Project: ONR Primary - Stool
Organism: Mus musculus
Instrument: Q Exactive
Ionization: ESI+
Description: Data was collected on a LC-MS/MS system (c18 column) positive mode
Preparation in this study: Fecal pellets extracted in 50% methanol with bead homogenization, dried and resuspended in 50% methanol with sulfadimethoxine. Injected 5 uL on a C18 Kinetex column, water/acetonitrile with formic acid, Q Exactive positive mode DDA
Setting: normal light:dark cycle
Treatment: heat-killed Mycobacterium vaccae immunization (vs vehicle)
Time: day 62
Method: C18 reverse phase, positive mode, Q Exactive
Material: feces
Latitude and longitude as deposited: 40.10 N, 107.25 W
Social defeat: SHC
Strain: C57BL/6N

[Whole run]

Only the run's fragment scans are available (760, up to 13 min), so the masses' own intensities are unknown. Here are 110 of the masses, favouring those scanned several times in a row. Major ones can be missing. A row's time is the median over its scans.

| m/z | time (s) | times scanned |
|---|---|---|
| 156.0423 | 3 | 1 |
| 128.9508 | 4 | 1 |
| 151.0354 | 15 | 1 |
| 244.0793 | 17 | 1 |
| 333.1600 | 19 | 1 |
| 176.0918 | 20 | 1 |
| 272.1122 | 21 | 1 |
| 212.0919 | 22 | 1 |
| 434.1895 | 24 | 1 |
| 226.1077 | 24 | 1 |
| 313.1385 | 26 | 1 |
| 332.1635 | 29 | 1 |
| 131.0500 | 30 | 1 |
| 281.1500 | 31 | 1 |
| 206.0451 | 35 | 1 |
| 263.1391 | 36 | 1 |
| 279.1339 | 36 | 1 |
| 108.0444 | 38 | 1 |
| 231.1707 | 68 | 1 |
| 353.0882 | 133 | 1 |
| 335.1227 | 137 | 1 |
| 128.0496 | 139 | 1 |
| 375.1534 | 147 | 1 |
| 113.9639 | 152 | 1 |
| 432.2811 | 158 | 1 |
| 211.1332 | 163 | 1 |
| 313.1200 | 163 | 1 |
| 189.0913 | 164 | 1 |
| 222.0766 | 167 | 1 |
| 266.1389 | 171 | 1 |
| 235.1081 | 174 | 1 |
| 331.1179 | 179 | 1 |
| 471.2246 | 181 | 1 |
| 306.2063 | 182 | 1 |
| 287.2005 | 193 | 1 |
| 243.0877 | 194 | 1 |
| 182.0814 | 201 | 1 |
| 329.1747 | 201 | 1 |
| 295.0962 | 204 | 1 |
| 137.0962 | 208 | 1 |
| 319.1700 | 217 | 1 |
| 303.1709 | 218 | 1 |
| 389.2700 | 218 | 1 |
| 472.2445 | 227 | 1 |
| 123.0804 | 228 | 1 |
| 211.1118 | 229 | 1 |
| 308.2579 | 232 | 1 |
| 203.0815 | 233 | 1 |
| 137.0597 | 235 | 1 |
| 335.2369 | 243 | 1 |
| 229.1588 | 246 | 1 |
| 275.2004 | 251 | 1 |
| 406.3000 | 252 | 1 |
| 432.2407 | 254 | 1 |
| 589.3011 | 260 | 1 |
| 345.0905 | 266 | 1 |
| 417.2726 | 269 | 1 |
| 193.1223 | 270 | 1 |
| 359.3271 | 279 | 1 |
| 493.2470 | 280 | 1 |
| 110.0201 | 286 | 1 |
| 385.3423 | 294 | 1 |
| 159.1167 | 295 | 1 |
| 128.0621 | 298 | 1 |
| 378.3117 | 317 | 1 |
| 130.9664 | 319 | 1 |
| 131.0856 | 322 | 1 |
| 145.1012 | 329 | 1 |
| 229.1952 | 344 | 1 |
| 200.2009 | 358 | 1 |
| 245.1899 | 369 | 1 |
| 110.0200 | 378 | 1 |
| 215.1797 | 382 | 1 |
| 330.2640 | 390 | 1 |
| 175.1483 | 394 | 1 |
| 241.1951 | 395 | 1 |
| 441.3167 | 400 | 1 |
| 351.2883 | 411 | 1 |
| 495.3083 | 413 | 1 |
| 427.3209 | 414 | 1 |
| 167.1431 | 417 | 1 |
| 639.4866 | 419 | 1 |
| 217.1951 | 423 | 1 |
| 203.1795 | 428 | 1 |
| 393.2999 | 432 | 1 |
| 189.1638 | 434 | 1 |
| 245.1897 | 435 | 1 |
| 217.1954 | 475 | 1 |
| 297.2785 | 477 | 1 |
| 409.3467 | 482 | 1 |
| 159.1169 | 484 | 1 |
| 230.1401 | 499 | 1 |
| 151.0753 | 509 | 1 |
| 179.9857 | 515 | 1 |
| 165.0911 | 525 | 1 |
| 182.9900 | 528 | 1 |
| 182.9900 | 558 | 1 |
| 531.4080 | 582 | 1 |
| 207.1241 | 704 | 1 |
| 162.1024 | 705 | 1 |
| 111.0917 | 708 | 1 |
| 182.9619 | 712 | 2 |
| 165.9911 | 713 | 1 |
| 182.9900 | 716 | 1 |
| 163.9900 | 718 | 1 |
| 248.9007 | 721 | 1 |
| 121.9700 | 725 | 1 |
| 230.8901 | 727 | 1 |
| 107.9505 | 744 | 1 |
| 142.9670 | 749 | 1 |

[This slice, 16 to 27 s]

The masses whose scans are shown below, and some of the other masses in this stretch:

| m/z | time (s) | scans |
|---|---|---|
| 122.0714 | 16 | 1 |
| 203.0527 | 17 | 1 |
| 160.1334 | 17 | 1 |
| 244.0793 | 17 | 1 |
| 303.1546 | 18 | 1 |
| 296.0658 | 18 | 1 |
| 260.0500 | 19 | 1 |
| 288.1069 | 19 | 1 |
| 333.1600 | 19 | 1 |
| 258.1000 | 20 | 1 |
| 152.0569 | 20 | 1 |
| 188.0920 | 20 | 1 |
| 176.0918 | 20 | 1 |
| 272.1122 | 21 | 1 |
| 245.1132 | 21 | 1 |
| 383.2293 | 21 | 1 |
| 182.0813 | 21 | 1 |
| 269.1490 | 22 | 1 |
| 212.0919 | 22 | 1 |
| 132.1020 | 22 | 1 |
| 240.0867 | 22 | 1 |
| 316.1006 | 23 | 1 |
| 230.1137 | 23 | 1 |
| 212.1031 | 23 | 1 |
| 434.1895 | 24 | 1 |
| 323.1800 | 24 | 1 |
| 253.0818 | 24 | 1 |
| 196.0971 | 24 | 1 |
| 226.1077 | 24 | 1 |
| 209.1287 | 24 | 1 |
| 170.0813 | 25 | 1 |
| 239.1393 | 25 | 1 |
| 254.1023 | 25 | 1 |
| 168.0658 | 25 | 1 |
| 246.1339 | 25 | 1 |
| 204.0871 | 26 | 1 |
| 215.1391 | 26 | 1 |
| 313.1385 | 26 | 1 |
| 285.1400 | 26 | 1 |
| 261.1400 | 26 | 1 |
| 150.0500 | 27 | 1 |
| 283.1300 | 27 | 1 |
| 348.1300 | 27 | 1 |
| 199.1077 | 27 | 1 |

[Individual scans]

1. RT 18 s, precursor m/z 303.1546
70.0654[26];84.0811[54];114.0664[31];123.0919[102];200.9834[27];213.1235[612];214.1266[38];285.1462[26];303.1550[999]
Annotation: Ion formula probably C13H23N2O6+. This scan alone may not settle the call. Confidence 0.70.
Assigned peaks: 70.0654 C4H8N+; 84.0811 C5H10N+; 123.0919 C7H11N2+; 213.1235 C10H17N2O3+ (loss of C3H6O3); 303.1550 C13H23N2O6+ (precursor)

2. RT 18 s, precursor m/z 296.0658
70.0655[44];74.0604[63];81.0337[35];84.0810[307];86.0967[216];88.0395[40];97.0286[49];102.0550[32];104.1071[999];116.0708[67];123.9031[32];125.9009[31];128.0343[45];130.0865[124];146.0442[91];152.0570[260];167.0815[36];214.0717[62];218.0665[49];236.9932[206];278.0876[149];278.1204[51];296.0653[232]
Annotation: Likely Glycero-3-phosphocholine, C[N+](C)(C)CCOP(=O)([O-])OCC(O)CO (C8H20NO6P, [M+K]+). This scan alone may not settle the call. Confidence 0.87.
Chance of each structure for C8H20NO6P [M+K]+: Glycero-3-phosphocholine, C[N+](C)(C)CCOP(=O)([O-])OCC(O)CO (0.87); not listed (0.13)
Assigned peaks: 70.0655 C4H8N+; 74.0604 C3H8NO+; 84.0810 C5H10N+; 86.0967 C5H12N+; 97.0286 C5H5O2+; 104.1071 C5H14NO+ choline; 116.0708 C5H10NO2+; 128.0343 C5H6NO3+; 130.0865 C6H12NO2+; 236.9932 C5H11KO6P+ from *CCOP(=O)([O-])OCC(O)CO; 296.0653 C8H20KNO6P+ (precursor)

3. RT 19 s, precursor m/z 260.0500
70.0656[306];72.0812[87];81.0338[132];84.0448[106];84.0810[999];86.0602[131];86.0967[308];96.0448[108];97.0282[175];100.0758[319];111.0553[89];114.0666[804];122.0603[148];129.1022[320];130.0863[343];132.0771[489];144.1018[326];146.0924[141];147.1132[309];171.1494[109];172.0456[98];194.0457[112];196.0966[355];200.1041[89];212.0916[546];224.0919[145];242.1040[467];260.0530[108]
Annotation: Fragments with one fitting formula: 114.0666 C4H8N3O+, 81.0338 C5H5O+. Formula: undetermined. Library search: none.

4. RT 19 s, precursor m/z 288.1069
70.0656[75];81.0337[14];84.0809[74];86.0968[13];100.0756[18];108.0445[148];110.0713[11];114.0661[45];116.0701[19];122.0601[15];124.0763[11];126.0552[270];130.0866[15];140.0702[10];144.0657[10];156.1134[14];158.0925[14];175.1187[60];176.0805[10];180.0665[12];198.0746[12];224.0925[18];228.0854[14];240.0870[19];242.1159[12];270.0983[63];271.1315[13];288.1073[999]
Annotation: Losses from the precursor: C6H10O5 to 126.0552, C6H12O6 to 108.0445. Tentative formulas, best first: C12H18NO7+ 0.83. Top candidate: [M+H]+ of C12H17NO7. Assuming C12H18NO7+: assigned ions: 270.0983 C12H16NO6+, 240.0870 C11H14NO5+, 224.0925 C11H14NO4+, 180.0665 C9H10NO3+, 130.0866 C6H12NO2+, 126.0552 C6H8NO2+, 122.0601 C7H8NO+, 116.0701 C5H10NO2+, 108.0445 C6H6NO+, 100.0756 C5H10NO+, 86.0968 C5H12N+, 84.0809 C5H10N+, 81.0337 C5H5O+, 70.0656 C4H8N+. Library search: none.

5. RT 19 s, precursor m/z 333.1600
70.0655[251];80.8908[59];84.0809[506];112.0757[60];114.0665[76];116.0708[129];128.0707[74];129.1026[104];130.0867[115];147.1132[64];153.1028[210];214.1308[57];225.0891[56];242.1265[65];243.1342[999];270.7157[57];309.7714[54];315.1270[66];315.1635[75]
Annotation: Fragments with one fitting formula: 153.1028 C8H13N2O+, 147.1132 C6H15N2O2+, 130.0867 C6H12NO2+, 129.1026 C6H13N2O+, 128.0707 C6H10NO2+, 116.0708 C5H10NO2+, 114.0665 C4H8N3O+, 112.0757 C6H10NO+, 84.0809 C5H10N+, 70.0655 C4H8N+. Possible markers: 84.0809 (lysine or pipecolate immonium), 70.0655 (proline immonium). Formula: undetermined. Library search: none.

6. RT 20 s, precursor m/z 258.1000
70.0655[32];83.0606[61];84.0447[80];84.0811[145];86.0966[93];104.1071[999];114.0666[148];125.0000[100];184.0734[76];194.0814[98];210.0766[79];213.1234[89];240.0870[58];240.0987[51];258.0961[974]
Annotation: Fragments with one fitting formula: 114.0666 C4H8N3O+, 104.1071 C5H14NO+, 86.0966 C5H12N+, 84.0811 C5H10N+, 84.0447 C4H6NO+, 83.0606 C4H7N2+. Possible markers: 104.1071 (choline). Tentative formulas, best first: C10H17N3O3P+ 0.13. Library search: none.

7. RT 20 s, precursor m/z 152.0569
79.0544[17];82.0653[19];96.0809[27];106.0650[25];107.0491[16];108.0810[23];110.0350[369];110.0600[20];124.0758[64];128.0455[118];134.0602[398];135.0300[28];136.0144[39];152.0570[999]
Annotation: Composition C5H6N5O+; not identified further.

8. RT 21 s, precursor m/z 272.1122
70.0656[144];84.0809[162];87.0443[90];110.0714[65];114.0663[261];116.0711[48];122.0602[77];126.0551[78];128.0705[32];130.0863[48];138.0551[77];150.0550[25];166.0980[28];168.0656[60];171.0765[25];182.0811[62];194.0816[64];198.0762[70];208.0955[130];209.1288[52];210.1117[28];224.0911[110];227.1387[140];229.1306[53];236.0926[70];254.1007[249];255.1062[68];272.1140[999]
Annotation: Ion formula probably C12H18NO6+. Another ion of the same compound would help confirm this. Confidence 0.87.
Assigned peaks: 70.0656 C4H8N+; 84.0809 C5H10N+; 87.0443 C4H7O2+; 122.0602 C7H8NO+; 126.0551 C6H8NO2+; 128.0705 C6H10NO2+; 130.0863 C6H12NO2+; 138.0551 C7H8NO2+; 150.0550 C8H8NO2+; 168.0656 C8H10NO3+; 182.0811 C9H12NO3+ (loss of C3H6O3); 194.0816 C10H12NO3+ (loss of C2H6O3); 198.0762 C9H12NO4+ (loss of C3H6O2); 224.0911 C11H14NO4+ (loss of CH4O2); 236.0926 C12H14NO4+ (loss of 2 H2O); 272.1140 C12H18NO6+ (precursor)

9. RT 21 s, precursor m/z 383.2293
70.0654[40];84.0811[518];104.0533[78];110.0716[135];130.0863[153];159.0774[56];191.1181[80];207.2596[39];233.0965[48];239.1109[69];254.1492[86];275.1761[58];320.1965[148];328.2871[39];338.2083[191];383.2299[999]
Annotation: Ion C18H31N4O5+, likely [M+H]+ of C18H30N4O5; structure open. Confidence 0.89.
Assigned peaks: 70.0654 C4H8N+; 84.0811 C5H10N+; 110.0716 C5H8N3+; 130.0863 C6H12NO2+; 159.0774 C6H11N2O3+; 191.1181 C11H15N2O+; 275.1761 C16H23N2O2+; 320.1965 C17H26N3O3+ (loss of CH5NO2); 338.2083 C17H28N3O4+ (loss of CH3NO); 383.2299 C18H31N4O5+ (precursor)

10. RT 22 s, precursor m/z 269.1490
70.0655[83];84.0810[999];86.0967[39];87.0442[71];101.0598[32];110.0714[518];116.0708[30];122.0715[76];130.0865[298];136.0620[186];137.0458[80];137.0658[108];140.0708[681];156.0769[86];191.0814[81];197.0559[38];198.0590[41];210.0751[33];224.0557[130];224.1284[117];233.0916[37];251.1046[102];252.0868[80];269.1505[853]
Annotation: Losses from the precursor: CH3NO to 224.1284. Fragments with one fitting formula: 140.0708 C7H10NO2+, 136.0620 C5H6N5+, 130.0865 C6H12NO2+, 122.0715 C6H8N3+, 110.0714 C5H8N3+, 87.0442 C4H7O2+, 84.0810 C5H10N+, 70.0655 C4H8N+. Possible markers: 136.0620 (protonated adenine), 110.0714 (histidine immonium), 84.0810 (lysine or pipecolate immonium). Formula: undetermined. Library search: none.

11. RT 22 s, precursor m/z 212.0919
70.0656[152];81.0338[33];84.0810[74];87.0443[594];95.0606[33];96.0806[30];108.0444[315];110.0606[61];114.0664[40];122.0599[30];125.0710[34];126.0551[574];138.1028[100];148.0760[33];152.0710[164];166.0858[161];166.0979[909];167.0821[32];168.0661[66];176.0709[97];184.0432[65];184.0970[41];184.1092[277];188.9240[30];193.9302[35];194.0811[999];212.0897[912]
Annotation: Ion C10H14NO4+, likely [M+H]+ of C10H13NO4; structure open. Confidence 0.78.
Chance of each structure for C10H13NO4 [M+H]+: 4-[2-formyl-5-(hydroxymethyl)pyrrol-1-yl]butanoic acid, O=Cc1ccc(CO)n1CCCC(=O)O (0.14); not listed (0.86)
Assigned peaks: 70.0656 C4H8N+; 84.0810 C5H10N+; 87.0443 C4H7O2+; 108.0444 C6H6NO+; 110.0606 C6H8NO+; 126.0551 C6H8NO2+ (loss of C4H6O2); 152.0710 C8H10NO2+ (loss of C2H4O2); 166.0858 C9H12NO2+ (loss of CH2O2); 168.0661 C8H10NO3+ (loss of C2H4O); 176.0709 C10H10NO2+ (loss of 2 H2O); 184.0970 C9H14NO3+ (loss of CO); 194.0811 C10H12NO3+ (loss of H2O); 212.0897 C10H14NO4+ (precursor)

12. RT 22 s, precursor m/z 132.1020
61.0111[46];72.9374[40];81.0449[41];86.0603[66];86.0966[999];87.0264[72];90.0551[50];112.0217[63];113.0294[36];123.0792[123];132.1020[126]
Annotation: Tentatively Leucine, CC(C)CC(N)C(=O)O or a related isomer (C6H13NO2, [M+H]+). Confidence 0.61.
Assigned peaks: 86.0603 C4H8NO+ (loss of C2H6O); 86.0966 C5H12N+ (loss of CH2O2); 90.0551 C3H8NO2+ (loss of C3H6); 132.1020 C6H14NO2+ (precursor)

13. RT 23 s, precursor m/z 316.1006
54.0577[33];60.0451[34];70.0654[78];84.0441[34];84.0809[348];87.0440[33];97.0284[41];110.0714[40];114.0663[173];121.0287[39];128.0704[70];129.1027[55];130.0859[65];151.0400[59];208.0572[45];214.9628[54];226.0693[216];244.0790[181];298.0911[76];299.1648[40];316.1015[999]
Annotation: Likely N-Acetylmuramic Acid, CC(=O)NC1C(O)OC(CO)C(O)C1OC(C)C(=O)O (C11H19NO8, [M+Na]+). Confidence 0.75. Class: Organooxygen compounds.
Chance of each structure for C11H19NO8 [M+Na]+: N-Acetylmuramic Acid, CC(=O)NC1C(O)OC(CO)C(O)C1OC(C)C(=O)O (0.86); not listed (0.14)
Assigned peaks: 60.0451 C2H6NO+; 70.0654 C4H8N+; 84.0441 C4H6NO+; 84.0809 C5H10N+; 87.0440 C4H7O2+; 97.0284 C5H5O2+; 121.0287 C7H5O2+; 128.0704 C6H10NO2+; 130.0859 C6H12NO2+; 151.0400 C8H7O3+; 226.0693 C8H13NNaO5+ (loss of C3H6O3); 244.0790 C8H15NNaO6+ (loss of C3H4O2); 298.0911 C11H17NNaO7+ (loss of H2O); 316.1015 C11H19NNaO8+ (precursor)

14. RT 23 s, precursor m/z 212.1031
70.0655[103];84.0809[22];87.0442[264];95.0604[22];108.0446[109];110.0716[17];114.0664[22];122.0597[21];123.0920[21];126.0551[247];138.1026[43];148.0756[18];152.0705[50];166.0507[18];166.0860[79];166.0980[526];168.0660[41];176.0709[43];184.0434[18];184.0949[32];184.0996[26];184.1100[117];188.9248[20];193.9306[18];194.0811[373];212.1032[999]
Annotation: Ion formula probably C9H14N3O3+. Confidence 0.78.
Assigned peaks: 70.0655 C4H8N+; 84.0809 C5H10N+; 87.0442 C4H7O2+; 95.0604 C5H7N2+; 108.0446 C6H6NO+; 114.0664 C4H8N3O+ (loss of C5H6O2); 126.0551 C6H8NO2+ (loss of C3H6N2O); 138.1026 C7H12N3+ (loss of C2H2O3); 152.0705 C8H10NO2+ (loss of CH4N2O); 166.0980 C8H12N3O+ (loss of CH2O2); 168.0660 C8H10NO3+ (loss of CH4N2); 212.1032 C9H14N3O3+ (precursor)

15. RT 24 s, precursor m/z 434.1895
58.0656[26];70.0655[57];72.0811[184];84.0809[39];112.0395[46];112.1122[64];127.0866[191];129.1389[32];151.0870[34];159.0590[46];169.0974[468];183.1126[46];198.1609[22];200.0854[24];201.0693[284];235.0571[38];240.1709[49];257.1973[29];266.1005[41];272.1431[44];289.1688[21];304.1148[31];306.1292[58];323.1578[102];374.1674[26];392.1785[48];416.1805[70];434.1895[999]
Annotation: Ion C17H32N5O4S2+, likely [M+H]+ of C17H31N5O4S2; structure open. Confidence 0.87. Class: Carboxylic acids and derivatives.
Assigned peaks: 58.0656 C3H8N+; 70.0655 C4H8N+; 72.0811 C4H10N+; 84.0809 C5H10N+; 112.0395 C5H6NO2+; 112.1122 C7H14N+; 127.0866 C6H11N2O+; 129.1389 C7H17N2+; 151.0870 C8H11N2O+; 159.0590 C6H11N2OS+; 169.0974 C8H13N2O2+; 183.1126 C9H15N2O2+; 198.1609 C10H20N3O+; 200.0854 C8H14N3OS+; 240.1709 C12H22N3O2+; 257.1973 C12H25N4O2+; 272.1431 C12H22N3O2S+; 289.1688 C12H25N4O2S+; 304.1148 C12H22N3O2S2+; 323.1578 C12H27N4O2S2+; 374.1674 C15H28N5O2S2+ (loss of C2H4O2); 392.1785 C15H30N5O3S2+ (loss of C2H2O); 416.1805 C17H30N5O3S2+ (loss of H2O); 434.1895 C17H32N5O4S2+ (precursor)

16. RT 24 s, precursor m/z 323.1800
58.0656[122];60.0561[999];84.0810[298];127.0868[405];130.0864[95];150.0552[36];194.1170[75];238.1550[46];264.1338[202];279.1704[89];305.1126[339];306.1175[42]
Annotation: Fragments with one fitting formula: 130.0864 C6H12NO2+, 127.0868 C6H11N2O+, 84.0810 C5H10N+, 58.0656 C3H8N+. Possible markers: 84.0810 (lysine or pipecolate immonium). Formula: undetermined. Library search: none.

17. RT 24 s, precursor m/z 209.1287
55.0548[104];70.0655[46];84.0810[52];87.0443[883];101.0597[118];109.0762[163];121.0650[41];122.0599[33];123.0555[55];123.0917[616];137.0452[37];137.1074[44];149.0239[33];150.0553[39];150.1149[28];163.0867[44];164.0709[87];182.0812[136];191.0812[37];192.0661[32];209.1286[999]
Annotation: Ion formula probably C11H17N2O2+. Confidence 0.78.
Assigned peaks: 55.0548 C4H7+; 70.0655 C4H8N+; 84.0810 C5H10N+; 87.0443 C4H7O2+; 101.0597 C5H9O2+; 109.0762 C6H9N2+; 121.0650 C8H9O+ (loss of C3H8N2O); 123.0555 C6H7N2O+ (loss of C5H10O); 123.0917 C7H11N2+ (loss of C4H6O2); 137.1074 C8H13N2+ (loss of C3H4O2); 150.0553 C8H8NO2+ (loss of C3H9N); 163.0867 C9H11N2O+ (loss of C2H6O); 164.0709 C9H10NO2+ (loss of C2H7N); 209.1286 C11H17N2O2+ (precursor)

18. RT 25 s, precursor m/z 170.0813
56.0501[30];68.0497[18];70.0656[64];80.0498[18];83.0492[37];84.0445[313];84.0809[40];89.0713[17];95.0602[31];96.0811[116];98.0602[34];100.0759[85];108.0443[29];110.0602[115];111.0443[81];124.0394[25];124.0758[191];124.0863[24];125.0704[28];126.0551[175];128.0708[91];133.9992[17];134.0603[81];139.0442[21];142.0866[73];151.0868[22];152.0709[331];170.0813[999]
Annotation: Composition C8H12NO3+; not identified further. Confidence 0.99.
Assigned peaks: 56.0501 C3H6N+; 68.0497 C4H6N+; 70.0656 C4H8N+; 80.0498 C5H6N+ (loss of C3H6O3); 83.0492 C5H7O+ (loss of C3H5NO2); 84.0445 C4H6NO+ (loss of C4H6O2); 84.0809 C5H10N+ (loss of C3H2O3); 96.0811 C6H10N+ (loss of C2H2O3); 98.0602 C5H8NO+ (loss of C3H4O2); 100.0759 C5H10NO+ (loss of C3H2O2); 108.0443 C6H6NO+ (loss of C2H6O2); 110.0602 C6H8NO+ (loss of C2H4O2); 111.0443 C6H7O2+ (loss of C2H5NO); 124.0394 C6H6NO2+ (loss of C2H6O); 124.0758 C7H10NO+ (loss of CH2O2); 126.0551 C6H8NO2+ (loss of C2H4O); 128.0708 C6H10NO2+ (loss of C2H2O); 134.0603 C8H8NO+ (loss of 2 H2O); 142.0866 C7H12NO2+ (loss of CO); 152.0709 C8H10NO2+ (loss of H2O); 170.0813 C8H12NO3+ (precursor)

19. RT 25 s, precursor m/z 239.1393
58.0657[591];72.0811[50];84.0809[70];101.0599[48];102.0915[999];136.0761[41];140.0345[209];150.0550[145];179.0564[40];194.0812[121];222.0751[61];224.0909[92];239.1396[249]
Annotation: Ion C12H19N2O3+, likely [M+H]+ of C12H18N2O3; structure open. This scan alone may not settle the call. Confidence 0.83.
Assigned peaks: 58.0657 C3H8N+; 72.0811 C4H10N+; 84.0809 C5H10N+; 101.0599 C5H9O2+; 102.0915 C5H12NO+; 136.0761 C8H10NO+; 140.0345 C6H6NO3+ (loss of C6H13N); 150.0550 C8H8NO2+ (loss of C4H11NO); 194.0812 C10H12NO3+ (loss of C2H7N); 239.1396 C12H19N2O3+ (precursor)

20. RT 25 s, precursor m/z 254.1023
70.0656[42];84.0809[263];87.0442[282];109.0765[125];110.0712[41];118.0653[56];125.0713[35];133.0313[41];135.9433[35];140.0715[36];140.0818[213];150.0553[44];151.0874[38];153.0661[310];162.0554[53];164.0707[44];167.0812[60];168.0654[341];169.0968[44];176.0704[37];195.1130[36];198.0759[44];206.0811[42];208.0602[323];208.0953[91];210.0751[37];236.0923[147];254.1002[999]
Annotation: Losses from the precursor: H2O to 236.0923, C2H6O to 208.0602. Fragments with one fitting formula: 168.0654 C8H10NO3+, 125.0713 C6H9N2O+, 118.0653 C8H8N+, 110.0712 C5H8N3+, 109.0765 C6H9N2+, 87.0442 C4H7O2+, 84.0809 C5H10N+, 70.0656 C4H8N+. Possible markers: 84.0809 (lysine or pipecolate immonium). Formula: undetermined. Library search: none.

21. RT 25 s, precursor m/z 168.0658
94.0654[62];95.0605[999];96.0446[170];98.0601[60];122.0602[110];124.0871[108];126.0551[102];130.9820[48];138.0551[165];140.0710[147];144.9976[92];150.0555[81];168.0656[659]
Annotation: Ion formula probably C8H10NO3+.

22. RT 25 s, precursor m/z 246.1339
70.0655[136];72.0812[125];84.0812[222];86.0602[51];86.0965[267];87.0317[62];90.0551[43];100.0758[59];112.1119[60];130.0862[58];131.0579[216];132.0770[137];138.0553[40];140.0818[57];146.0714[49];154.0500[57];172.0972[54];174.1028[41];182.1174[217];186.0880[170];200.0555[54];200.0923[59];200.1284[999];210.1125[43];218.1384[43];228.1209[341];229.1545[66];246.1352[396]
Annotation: Composition C11H20NO5+; not identified further. Confidence 1.00. Class: Carboxylic acids and derivatives.
Assigned peaks: 70.0655 C4H8N+; 72.0812 C4H10N+; 84.0812 C5H10N+; 86.0602 C4H8NO+; 86.0965 C5H12N+; 90.0551 C3H8NO2+; 100.0758 C5H10NO+; 112.1119 C7H14N+; 130.0862 C6H12NO2+; 172.0972 C8H14NO3+ (loss of C3H6O2); 182.1174 C10H16NO2+ (loss of CH2O2 + H2O); 200.0923 C9H14NO4+ (loss of C2H6O); 200.1284 C10H18NO3+ (loss of CH2O2); 210.1125 C11H16NO3+ (loss of 2 H2O); 218.1384 C10H20NO4+ (loss of CO); 246.1352 C11H20NO5+ (precursor)

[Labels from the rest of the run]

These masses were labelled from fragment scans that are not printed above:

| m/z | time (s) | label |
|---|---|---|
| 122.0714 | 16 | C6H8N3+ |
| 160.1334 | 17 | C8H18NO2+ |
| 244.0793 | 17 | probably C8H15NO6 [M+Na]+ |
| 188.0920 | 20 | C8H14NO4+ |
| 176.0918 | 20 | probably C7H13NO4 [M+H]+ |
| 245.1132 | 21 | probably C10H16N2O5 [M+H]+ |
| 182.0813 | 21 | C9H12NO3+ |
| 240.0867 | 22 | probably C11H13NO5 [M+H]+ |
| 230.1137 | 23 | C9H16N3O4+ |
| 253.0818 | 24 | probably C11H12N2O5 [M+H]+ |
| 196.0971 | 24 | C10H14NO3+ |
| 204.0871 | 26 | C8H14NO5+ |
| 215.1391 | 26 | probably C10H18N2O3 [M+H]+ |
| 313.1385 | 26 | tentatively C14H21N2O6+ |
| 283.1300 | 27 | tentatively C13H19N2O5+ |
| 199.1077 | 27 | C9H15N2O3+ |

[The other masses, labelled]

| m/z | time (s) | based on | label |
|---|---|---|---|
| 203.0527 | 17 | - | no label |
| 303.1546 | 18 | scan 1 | tentatively C13H23N2O6+ |
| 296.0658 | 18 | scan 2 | likely Glycero-3-phosphocholine, C8H20NO6P [M+K]+ |
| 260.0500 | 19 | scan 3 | no label |
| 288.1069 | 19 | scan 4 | no label |
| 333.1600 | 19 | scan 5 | no label |
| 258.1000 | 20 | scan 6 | no label |
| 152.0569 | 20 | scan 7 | probably C5H6N5O+ |
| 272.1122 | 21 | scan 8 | tentatively C12H18NO6+ |
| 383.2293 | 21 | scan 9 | probably C18H30N4O5 [M+H]+ |
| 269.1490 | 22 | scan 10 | no label |
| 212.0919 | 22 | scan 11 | probably C10H13NO4 [M+H]+ |
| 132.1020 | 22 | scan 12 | tentatively Leucine or an isomer, C6H13NO2 [M+H]+ |
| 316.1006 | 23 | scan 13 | likely N-Acetylmuramic Acid, C11H19NO8 [M+Na]+ |
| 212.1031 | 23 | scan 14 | tentatively C9H14N3O3+ |
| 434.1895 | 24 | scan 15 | probably C17H31N5O4S2 [M+H]+ |
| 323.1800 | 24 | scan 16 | no label |
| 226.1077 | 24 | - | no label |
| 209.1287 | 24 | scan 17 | tentatively C11H17N2O2+ |
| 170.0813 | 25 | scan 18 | C8H12NO3+ |
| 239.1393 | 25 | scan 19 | probably C12H18N2O3 [M+H]+ |
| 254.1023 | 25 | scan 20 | no label |
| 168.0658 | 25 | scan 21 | tentatively C8H10NO3+ |
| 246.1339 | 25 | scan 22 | C11H20NO5+ |
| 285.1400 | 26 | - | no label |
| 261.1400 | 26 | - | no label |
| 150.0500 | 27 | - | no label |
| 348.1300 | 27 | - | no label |